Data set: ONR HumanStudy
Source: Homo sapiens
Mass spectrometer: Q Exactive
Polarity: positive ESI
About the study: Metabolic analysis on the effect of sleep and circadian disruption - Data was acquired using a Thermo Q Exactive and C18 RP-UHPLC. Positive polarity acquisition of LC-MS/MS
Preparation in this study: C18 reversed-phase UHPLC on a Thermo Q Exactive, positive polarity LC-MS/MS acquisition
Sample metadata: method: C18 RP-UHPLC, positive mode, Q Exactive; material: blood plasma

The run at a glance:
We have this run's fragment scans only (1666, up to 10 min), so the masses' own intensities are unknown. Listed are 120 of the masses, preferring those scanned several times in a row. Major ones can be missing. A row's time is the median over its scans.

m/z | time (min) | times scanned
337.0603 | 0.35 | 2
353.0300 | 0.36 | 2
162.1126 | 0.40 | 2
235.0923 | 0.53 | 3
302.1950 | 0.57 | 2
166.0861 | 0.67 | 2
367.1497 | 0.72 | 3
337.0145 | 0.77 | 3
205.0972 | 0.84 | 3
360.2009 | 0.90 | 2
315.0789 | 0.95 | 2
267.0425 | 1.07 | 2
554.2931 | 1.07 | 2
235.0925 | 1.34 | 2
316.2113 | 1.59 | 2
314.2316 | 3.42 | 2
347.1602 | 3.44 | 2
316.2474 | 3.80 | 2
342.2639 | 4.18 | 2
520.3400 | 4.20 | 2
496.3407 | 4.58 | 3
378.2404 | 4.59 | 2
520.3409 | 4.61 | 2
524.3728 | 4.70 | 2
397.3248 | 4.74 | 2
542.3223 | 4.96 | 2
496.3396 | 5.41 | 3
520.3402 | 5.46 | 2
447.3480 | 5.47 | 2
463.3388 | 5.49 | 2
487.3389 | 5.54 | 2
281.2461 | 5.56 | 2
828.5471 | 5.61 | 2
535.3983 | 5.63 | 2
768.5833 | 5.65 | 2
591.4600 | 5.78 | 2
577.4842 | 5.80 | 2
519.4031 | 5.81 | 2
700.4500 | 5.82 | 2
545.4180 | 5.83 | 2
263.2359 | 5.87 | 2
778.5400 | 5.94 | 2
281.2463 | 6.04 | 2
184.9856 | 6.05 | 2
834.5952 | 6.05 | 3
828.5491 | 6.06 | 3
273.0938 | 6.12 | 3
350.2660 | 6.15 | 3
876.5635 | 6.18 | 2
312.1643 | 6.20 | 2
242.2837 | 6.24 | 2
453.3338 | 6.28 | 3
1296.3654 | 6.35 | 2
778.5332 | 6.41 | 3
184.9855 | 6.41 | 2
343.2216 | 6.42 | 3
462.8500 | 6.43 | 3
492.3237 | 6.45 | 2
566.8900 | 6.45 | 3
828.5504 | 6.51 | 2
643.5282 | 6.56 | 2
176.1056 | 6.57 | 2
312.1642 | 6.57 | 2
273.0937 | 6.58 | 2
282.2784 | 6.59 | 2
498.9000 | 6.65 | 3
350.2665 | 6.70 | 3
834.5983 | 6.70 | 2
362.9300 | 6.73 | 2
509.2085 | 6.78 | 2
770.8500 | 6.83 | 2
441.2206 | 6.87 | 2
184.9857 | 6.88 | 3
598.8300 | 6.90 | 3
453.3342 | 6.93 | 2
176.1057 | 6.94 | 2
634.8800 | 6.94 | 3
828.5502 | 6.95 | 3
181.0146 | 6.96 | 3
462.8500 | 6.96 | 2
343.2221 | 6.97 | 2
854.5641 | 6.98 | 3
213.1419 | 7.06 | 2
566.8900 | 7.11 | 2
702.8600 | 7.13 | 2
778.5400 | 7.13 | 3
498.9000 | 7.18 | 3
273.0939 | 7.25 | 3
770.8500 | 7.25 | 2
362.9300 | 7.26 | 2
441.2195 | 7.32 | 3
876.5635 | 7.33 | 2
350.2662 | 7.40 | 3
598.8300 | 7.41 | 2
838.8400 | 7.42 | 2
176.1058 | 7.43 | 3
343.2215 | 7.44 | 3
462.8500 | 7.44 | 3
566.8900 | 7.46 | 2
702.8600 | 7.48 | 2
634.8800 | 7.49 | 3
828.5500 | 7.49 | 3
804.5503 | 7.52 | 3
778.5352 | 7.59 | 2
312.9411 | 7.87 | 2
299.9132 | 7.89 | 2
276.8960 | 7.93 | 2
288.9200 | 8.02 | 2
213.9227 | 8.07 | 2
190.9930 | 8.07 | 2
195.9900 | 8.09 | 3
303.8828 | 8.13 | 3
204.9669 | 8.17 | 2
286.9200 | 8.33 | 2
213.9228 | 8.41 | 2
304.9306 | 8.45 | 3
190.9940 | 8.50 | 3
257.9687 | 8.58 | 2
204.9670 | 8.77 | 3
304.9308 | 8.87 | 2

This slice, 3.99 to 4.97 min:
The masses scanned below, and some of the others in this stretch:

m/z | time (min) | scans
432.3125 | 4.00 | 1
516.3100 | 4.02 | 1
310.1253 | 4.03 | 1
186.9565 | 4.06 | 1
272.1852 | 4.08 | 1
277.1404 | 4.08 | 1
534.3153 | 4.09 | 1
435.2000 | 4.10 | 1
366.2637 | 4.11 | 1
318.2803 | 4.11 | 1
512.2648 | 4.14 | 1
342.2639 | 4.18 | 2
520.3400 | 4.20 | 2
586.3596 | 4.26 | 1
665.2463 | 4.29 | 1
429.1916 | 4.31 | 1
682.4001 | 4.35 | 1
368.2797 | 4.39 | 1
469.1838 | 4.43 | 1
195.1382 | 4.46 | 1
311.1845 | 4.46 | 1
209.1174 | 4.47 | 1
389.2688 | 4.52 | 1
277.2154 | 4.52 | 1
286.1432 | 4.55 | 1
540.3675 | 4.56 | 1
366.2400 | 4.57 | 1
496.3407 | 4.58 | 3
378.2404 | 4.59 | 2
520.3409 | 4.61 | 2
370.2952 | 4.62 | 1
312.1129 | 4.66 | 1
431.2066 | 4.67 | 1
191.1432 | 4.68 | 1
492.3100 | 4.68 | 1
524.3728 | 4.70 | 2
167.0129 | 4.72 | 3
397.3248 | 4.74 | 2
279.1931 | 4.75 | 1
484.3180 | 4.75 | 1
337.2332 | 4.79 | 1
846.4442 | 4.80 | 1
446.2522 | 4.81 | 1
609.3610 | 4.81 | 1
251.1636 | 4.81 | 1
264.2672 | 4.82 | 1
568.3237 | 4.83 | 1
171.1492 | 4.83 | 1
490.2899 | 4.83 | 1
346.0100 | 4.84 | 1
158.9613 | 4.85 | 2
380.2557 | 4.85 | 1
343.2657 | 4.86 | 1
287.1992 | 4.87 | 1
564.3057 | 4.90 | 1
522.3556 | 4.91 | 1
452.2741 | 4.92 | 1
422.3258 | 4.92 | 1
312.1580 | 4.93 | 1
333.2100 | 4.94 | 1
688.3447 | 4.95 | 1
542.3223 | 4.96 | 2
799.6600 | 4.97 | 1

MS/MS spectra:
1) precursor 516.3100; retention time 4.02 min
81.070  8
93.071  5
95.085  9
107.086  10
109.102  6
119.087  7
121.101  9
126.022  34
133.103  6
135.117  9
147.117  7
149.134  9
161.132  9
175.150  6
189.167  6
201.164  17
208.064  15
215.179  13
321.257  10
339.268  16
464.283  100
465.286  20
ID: Tentative composition C24H48NNaO7P+. Another ion of the same compound would help confirm this.

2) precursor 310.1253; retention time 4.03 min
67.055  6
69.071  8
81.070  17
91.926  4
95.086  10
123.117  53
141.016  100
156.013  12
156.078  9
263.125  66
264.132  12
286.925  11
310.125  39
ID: Tentative composition C13H21NNaO6+.
Fragment ions: 310.125 precursor; 156.078 C9H11NNa+ loss of C4H10O6; 141.016 C4H6NaO4+ loss of C9H15NO2; 123.117 C9H15+ loss of C4H6NNaO6; 95.086 C7H11+; 81.070 C6H9+; 69.071 C5H9+; 67.055 C5H7+

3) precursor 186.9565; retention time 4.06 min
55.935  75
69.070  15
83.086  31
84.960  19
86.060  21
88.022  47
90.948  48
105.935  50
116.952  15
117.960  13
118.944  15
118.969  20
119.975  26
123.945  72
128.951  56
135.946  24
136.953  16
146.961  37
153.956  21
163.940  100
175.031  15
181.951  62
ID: Reads as inorganic or metal-containing ion.

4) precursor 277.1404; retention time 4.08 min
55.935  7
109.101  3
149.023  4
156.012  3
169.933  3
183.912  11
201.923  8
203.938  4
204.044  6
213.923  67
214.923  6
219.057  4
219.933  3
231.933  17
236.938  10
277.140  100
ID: Tentative composition C14H22NaO4+. Another ion of the same compound would help confirm this.

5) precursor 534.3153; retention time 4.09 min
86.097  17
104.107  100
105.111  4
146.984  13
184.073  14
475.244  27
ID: A weak lead: LPC 16:0;O, C24H50NO8P, [M+Na]+.
Fragment ions: 475.244 C21H41NaO8P+ loss of C3H9N; 146.984 C4H4O4P+; 104.107 C5H14NO+; 86.097 C5H12N+

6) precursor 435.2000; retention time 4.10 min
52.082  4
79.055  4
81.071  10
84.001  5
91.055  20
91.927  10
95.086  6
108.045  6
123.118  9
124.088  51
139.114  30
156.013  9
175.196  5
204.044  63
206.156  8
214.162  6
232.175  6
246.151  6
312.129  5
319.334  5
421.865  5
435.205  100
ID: By mass alone: 123.118 C9H15+, 108.045 C6H6NO+, 95.086 C7H11+, 91.055 C7H7+, 81.071 C6H9+, 79.055 C6H7+. Often a marker: 91.055 (benzyl or tropylium); isomers are possible.

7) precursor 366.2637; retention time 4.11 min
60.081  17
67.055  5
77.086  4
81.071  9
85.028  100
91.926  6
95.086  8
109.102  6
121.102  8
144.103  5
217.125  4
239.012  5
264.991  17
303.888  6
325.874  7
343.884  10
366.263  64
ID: Likely the lipid CAR 14:3 (C21H35NO4, [M+H]+).
Fragment ions: 366.263 precursor; 144.103 C7H14NO2+; 121.102 C9H13+; 109.102 C8H13+; 95.086 C7H11+; 85.028 C4H5O2+; 81.071 C6H9+; 67.055 C5H7+; 60.081 C3H10N+

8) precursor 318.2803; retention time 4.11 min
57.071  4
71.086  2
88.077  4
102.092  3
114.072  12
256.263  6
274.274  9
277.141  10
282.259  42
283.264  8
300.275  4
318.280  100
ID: Neutral losses: 2 H2O to 282.259. By mass alone: 102.092 C5H12NO+, 88.077 C4H10NO+, 71.086 C5H11+, 57.071 C4H9+.

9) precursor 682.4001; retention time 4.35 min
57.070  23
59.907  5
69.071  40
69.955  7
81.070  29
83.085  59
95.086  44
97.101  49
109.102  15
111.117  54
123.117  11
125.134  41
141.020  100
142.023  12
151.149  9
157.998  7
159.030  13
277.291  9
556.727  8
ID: Tentative composition C32H60NO14+.
Fragment ions: 277.291 C20H37+; 151.149 C11H19+; 125.134 C9H17+; 123.117 C9H15+; 111.117 C8H15+; 109.102 C8H13+; 97.101 C7H13+; 95.086 C7H11+; 83.085 C6H11+; 81.070 C6H9+; 69.071 C5H9+; 57.070 C4H9+

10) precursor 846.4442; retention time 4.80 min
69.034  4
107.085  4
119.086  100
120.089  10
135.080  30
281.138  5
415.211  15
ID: Tentative composition C48H64NO12+. Another ion of the same compound would help confirm this.
Fragment ions: 415.211 C24H31O6+; 281.138 C15H21O5+; 135.080 C9H11O+; 119.086 C9H11+; 107.085 C8H11+; 69.034 C4H5O+

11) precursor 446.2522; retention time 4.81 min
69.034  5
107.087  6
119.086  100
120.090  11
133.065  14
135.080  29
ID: Likely formula C25H32O6 ([M+NH4]+, ion C25H36NO6+).
Possible structures for C25H32O6 [M+NH4]+ (probability): Cc1ccc(C2OC(C(O)CO)C3OC(c4ccc(C)c(C)c4)OC(C)C3O2)cc1C: 13%; Cc1ccc(C2OC3COC(c4ccc(C(C)C)cc4)OC3C(C(O)CO)O2)cc1C: 9%; Cc1ccc(C2OCC3OC(c4ccc(C(C)C)cc4)OC(C(O)CO)C3O2)cc1C: 5%; something else: 73%
Fragment ions: 135.080 C9H11O+; 133.065 C9H9O+; 119.086 C9H11+; 107.087 C8H11+; 69.034 C4H5O+

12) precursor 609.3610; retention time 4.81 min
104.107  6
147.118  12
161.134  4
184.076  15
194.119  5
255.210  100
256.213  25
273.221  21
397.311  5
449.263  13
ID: Likely formula C33H52O10 ([M+H]+, ion C33H53O10+). Likely class: Steroids and steroid derivatives. A better scan would help confirm this.
Fragment ions: 397.311 C27H41O2+; 273.221 C19H29O+; 255.210 C19H27+

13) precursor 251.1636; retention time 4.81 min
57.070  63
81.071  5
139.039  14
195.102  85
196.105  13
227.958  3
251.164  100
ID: Likely 3,5-Di-Tert-Butyl-4-Hydroxybenzoic Acid, CC(C)(C)c1cc(C(=O)O)cc(C(C)(C)C)c1O (C15H22O3, [M+H]+). Likely class: Benzene and substituted derivatives.
Possible structures for C15H22O3 [M+H]+ (probability): 3,5-Di-Tert-Butyl-4-Hydroxybenzoic Acid, CC(C)(C)c1cc(C(=O)O)cc(C(C)(C)C)c1O: 70%; something else: 30%
Fragment ions: 251.164 precursor; 195.102 C11H15O3+ loss of C4H8; 139.039 C7H7O3+ loss of C8H16; 81.071 C6H9+ loss of C9H14O3; 57.070 C4H9+ loss of C11H14O3

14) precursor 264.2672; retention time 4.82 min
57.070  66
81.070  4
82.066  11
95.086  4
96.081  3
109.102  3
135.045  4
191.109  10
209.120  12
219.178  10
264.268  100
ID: The ion is C18H34N+. A better scan would help confirm this.
Fragment ions: 264.268 precursor; 109.102 C8H13+ loss of C10H21N; 96.081 C6H10N+ loss of C12H24; 95.086 C7H11+ loss of C11H23N; 82.066 C5H8N+ loss of C13H26; 81.070 C6H9+ loss of C12H25N; 57.070 C4H9+

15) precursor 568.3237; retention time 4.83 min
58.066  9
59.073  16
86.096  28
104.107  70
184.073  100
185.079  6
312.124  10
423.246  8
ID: A weak lead: PC 18:1;O2, C26H50NO10P, [M+H]+.
Fragment ions: 312.124 C18H18NO4+; 184.073 C5H15NO4P+; 104.107 C5H14NO+; 86.096 C5H12N+; 58.066 C3H8N+

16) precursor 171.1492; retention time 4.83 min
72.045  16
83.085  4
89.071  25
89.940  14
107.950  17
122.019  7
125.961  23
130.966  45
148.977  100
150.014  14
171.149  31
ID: Tentative composition C9H19N2O+. Some main peaks are unassigned, so the spectrum may be mixed.

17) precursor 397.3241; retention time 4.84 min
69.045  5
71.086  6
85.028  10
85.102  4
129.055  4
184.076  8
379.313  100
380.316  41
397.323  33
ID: Neutral losses: H2O to 379.313. By mass alone: 85.028 C4H5O2+, 71.086 C5H11+, 69.045 C3H5N2+. Ranked ion formulas (unconfirmed): C26H41N2O+ 0.30.

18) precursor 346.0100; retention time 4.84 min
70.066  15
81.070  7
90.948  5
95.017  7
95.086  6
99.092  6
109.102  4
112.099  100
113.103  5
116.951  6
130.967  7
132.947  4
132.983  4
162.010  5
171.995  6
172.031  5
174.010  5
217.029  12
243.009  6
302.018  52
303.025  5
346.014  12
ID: By mass alone: 99.092 C5H11N2+, 95.086 C7H11+, 81.070 C6H9+, 70.066 C4H8N+.

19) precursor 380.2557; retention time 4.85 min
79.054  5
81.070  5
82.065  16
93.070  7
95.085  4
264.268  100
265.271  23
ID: Likely the lipid SPBP 18:1;O2 (C18H38NO5P, [M+H]+).

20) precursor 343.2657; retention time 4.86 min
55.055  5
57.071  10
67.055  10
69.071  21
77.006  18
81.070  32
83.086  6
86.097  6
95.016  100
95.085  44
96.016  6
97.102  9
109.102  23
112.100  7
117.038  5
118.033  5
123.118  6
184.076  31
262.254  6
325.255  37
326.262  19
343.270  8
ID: Neutral losses: H2O to 325.255. By mass alone: 123.118 C9H15+, 109.102 C8H13+, 97.102 C7H13+, 95.085 C7H11+, 86.097 C5H12N+, 83.086 C6H11+, 81.070 C6H9+, 69.071 C5H9+, 67.055 C5H7+, 57.071 C4H9+, 55.055 C4H7+. Ranked ion formulas (unconfirmed): C20H39O2S+ 0.15.

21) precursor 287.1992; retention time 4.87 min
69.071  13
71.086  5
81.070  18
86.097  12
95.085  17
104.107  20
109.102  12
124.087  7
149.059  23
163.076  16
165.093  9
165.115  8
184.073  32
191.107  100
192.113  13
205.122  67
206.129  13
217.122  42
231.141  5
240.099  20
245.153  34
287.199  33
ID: Neutral losses: C3H6 to 245.153. By mass alone: 109.102 C8H13+, 95.085 C7H11+, 86.097 C5H12N+, 81.070 C6H9+, 71.086 C5H11+, 69.071 C5H9+.

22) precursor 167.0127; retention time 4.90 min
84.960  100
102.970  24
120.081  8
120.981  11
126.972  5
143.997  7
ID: Reads as inorganic or metal-containing ion.

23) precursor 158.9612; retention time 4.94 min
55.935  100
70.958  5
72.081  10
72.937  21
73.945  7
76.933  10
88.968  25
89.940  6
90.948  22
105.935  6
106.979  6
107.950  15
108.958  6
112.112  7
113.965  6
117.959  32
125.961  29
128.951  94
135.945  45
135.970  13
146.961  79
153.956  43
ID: Reads as inorganic or metal-containing ion.

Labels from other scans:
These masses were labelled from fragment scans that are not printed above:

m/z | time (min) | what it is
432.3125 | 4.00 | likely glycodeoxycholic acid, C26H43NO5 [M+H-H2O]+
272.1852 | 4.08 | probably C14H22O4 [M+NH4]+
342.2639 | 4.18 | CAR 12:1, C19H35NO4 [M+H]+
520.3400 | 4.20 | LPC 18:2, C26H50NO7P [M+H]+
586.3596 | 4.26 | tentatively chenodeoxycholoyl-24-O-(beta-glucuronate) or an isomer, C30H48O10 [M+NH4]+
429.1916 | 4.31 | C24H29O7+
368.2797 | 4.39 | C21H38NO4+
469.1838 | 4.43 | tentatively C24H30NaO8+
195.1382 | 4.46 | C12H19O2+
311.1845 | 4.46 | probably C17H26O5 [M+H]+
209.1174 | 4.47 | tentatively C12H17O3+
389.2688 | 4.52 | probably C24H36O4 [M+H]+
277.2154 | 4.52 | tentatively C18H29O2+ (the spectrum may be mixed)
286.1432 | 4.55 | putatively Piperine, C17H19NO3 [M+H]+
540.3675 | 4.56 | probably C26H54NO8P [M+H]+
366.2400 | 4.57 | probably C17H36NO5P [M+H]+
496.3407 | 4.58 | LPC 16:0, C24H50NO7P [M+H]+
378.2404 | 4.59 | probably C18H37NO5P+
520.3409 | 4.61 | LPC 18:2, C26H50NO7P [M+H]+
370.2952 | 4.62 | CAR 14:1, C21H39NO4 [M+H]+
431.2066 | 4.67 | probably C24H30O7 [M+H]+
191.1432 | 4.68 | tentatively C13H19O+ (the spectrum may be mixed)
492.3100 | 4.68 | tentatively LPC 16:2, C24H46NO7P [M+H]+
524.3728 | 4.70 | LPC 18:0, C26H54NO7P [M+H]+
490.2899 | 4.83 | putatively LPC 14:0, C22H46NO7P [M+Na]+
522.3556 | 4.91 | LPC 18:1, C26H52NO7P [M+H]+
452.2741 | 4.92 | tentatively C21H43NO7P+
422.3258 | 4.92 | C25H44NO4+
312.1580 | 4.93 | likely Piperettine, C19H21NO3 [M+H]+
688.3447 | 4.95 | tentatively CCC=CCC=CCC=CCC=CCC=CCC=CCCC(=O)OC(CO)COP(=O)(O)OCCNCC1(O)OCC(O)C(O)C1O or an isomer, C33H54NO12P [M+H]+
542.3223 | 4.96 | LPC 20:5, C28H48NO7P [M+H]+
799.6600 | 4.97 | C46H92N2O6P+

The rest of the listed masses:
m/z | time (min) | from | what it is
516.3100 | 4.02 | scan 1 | tentatively C24H48NNaO7P+
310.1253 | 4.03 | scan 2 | tentatively C13H21NNaO6+
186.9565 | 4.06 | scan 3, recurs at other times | probably an inorganic or metal-containing ion (perhaps background, or a peak's tail)
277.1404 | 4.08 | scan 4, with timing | probably [M+Na]+ of the molecule that gives 272.1852 (C14H22O4)
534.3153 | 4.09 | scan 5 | tentatively LPC 16:0;O, C24H50NO8P [M+Na]+
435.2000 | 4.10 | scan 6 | not assigned
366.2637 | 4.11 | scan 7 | likely CAR 14:3, C21H35NO4 [M+H]+
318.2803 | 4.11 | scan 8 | not assigned
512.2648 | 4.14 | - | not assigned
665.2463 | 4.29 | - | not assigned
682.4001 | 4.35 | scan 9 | tentatively C32H60NO14+
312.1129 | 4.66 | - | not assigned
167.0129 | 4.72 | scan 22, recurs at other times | probably an inorganic or metal-containing ion (perhaps background, or a peak's tail)
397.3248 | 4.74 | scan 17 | not assigned
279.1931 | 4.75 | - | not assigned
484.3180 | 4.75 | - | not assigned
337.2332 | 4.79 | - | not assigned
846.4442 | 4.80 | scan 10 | tentatively C48H64NO12+
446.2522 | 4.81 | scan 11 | probably C25H32O6 [M+NH4]+
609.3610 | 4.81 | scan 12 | probably C33H52O10 [M+H]+
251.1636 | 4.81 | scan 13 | likely 3,5-Di-Tert-Butyl-4-Hydroxybenzoic Acid, C15H22O3 [M+H]+, usually a lab contaminant
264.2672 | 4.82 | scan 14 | probably C18H34N+
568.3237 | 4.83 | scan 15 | tentatively PC 18:1;O2, C26H50NO10P [M+H]+
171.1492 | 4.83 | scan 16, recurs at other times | tentatively C9H19N2O+ (the spectrum may be mixed) (perhaps background, or a peak's tail)
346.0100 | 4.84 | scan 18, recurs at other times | not assigned (perhaps background, or a peak's tail)
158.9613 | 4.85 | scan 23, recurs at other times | probably an inorganic or metal-containing ion (perhaps background, or a peak's tail)
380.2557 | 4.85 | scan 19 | likely SPBP 18:1;O2, C18H38NO5P [M+H]+
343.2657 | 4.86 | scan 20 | not assigned
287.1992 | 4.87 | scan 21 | not assigned
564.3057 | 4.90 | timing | probably [M+Na]+ of the molecule that gives 542.3223 (LPC 20:5)
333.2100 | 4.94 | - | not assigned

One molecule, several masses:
- At 4.08 min, 2 masses probably come from one molecule, C14H22O4: 272.1852 [M+NH4]+ and 277.1404 [M+Na]+.
- At 4.96 min, 2 masses probably come from one molecule, LPC 20:5 (C28H48NO7P): 542.3223 [M+H]+ and 564.3057 [M+Na]+.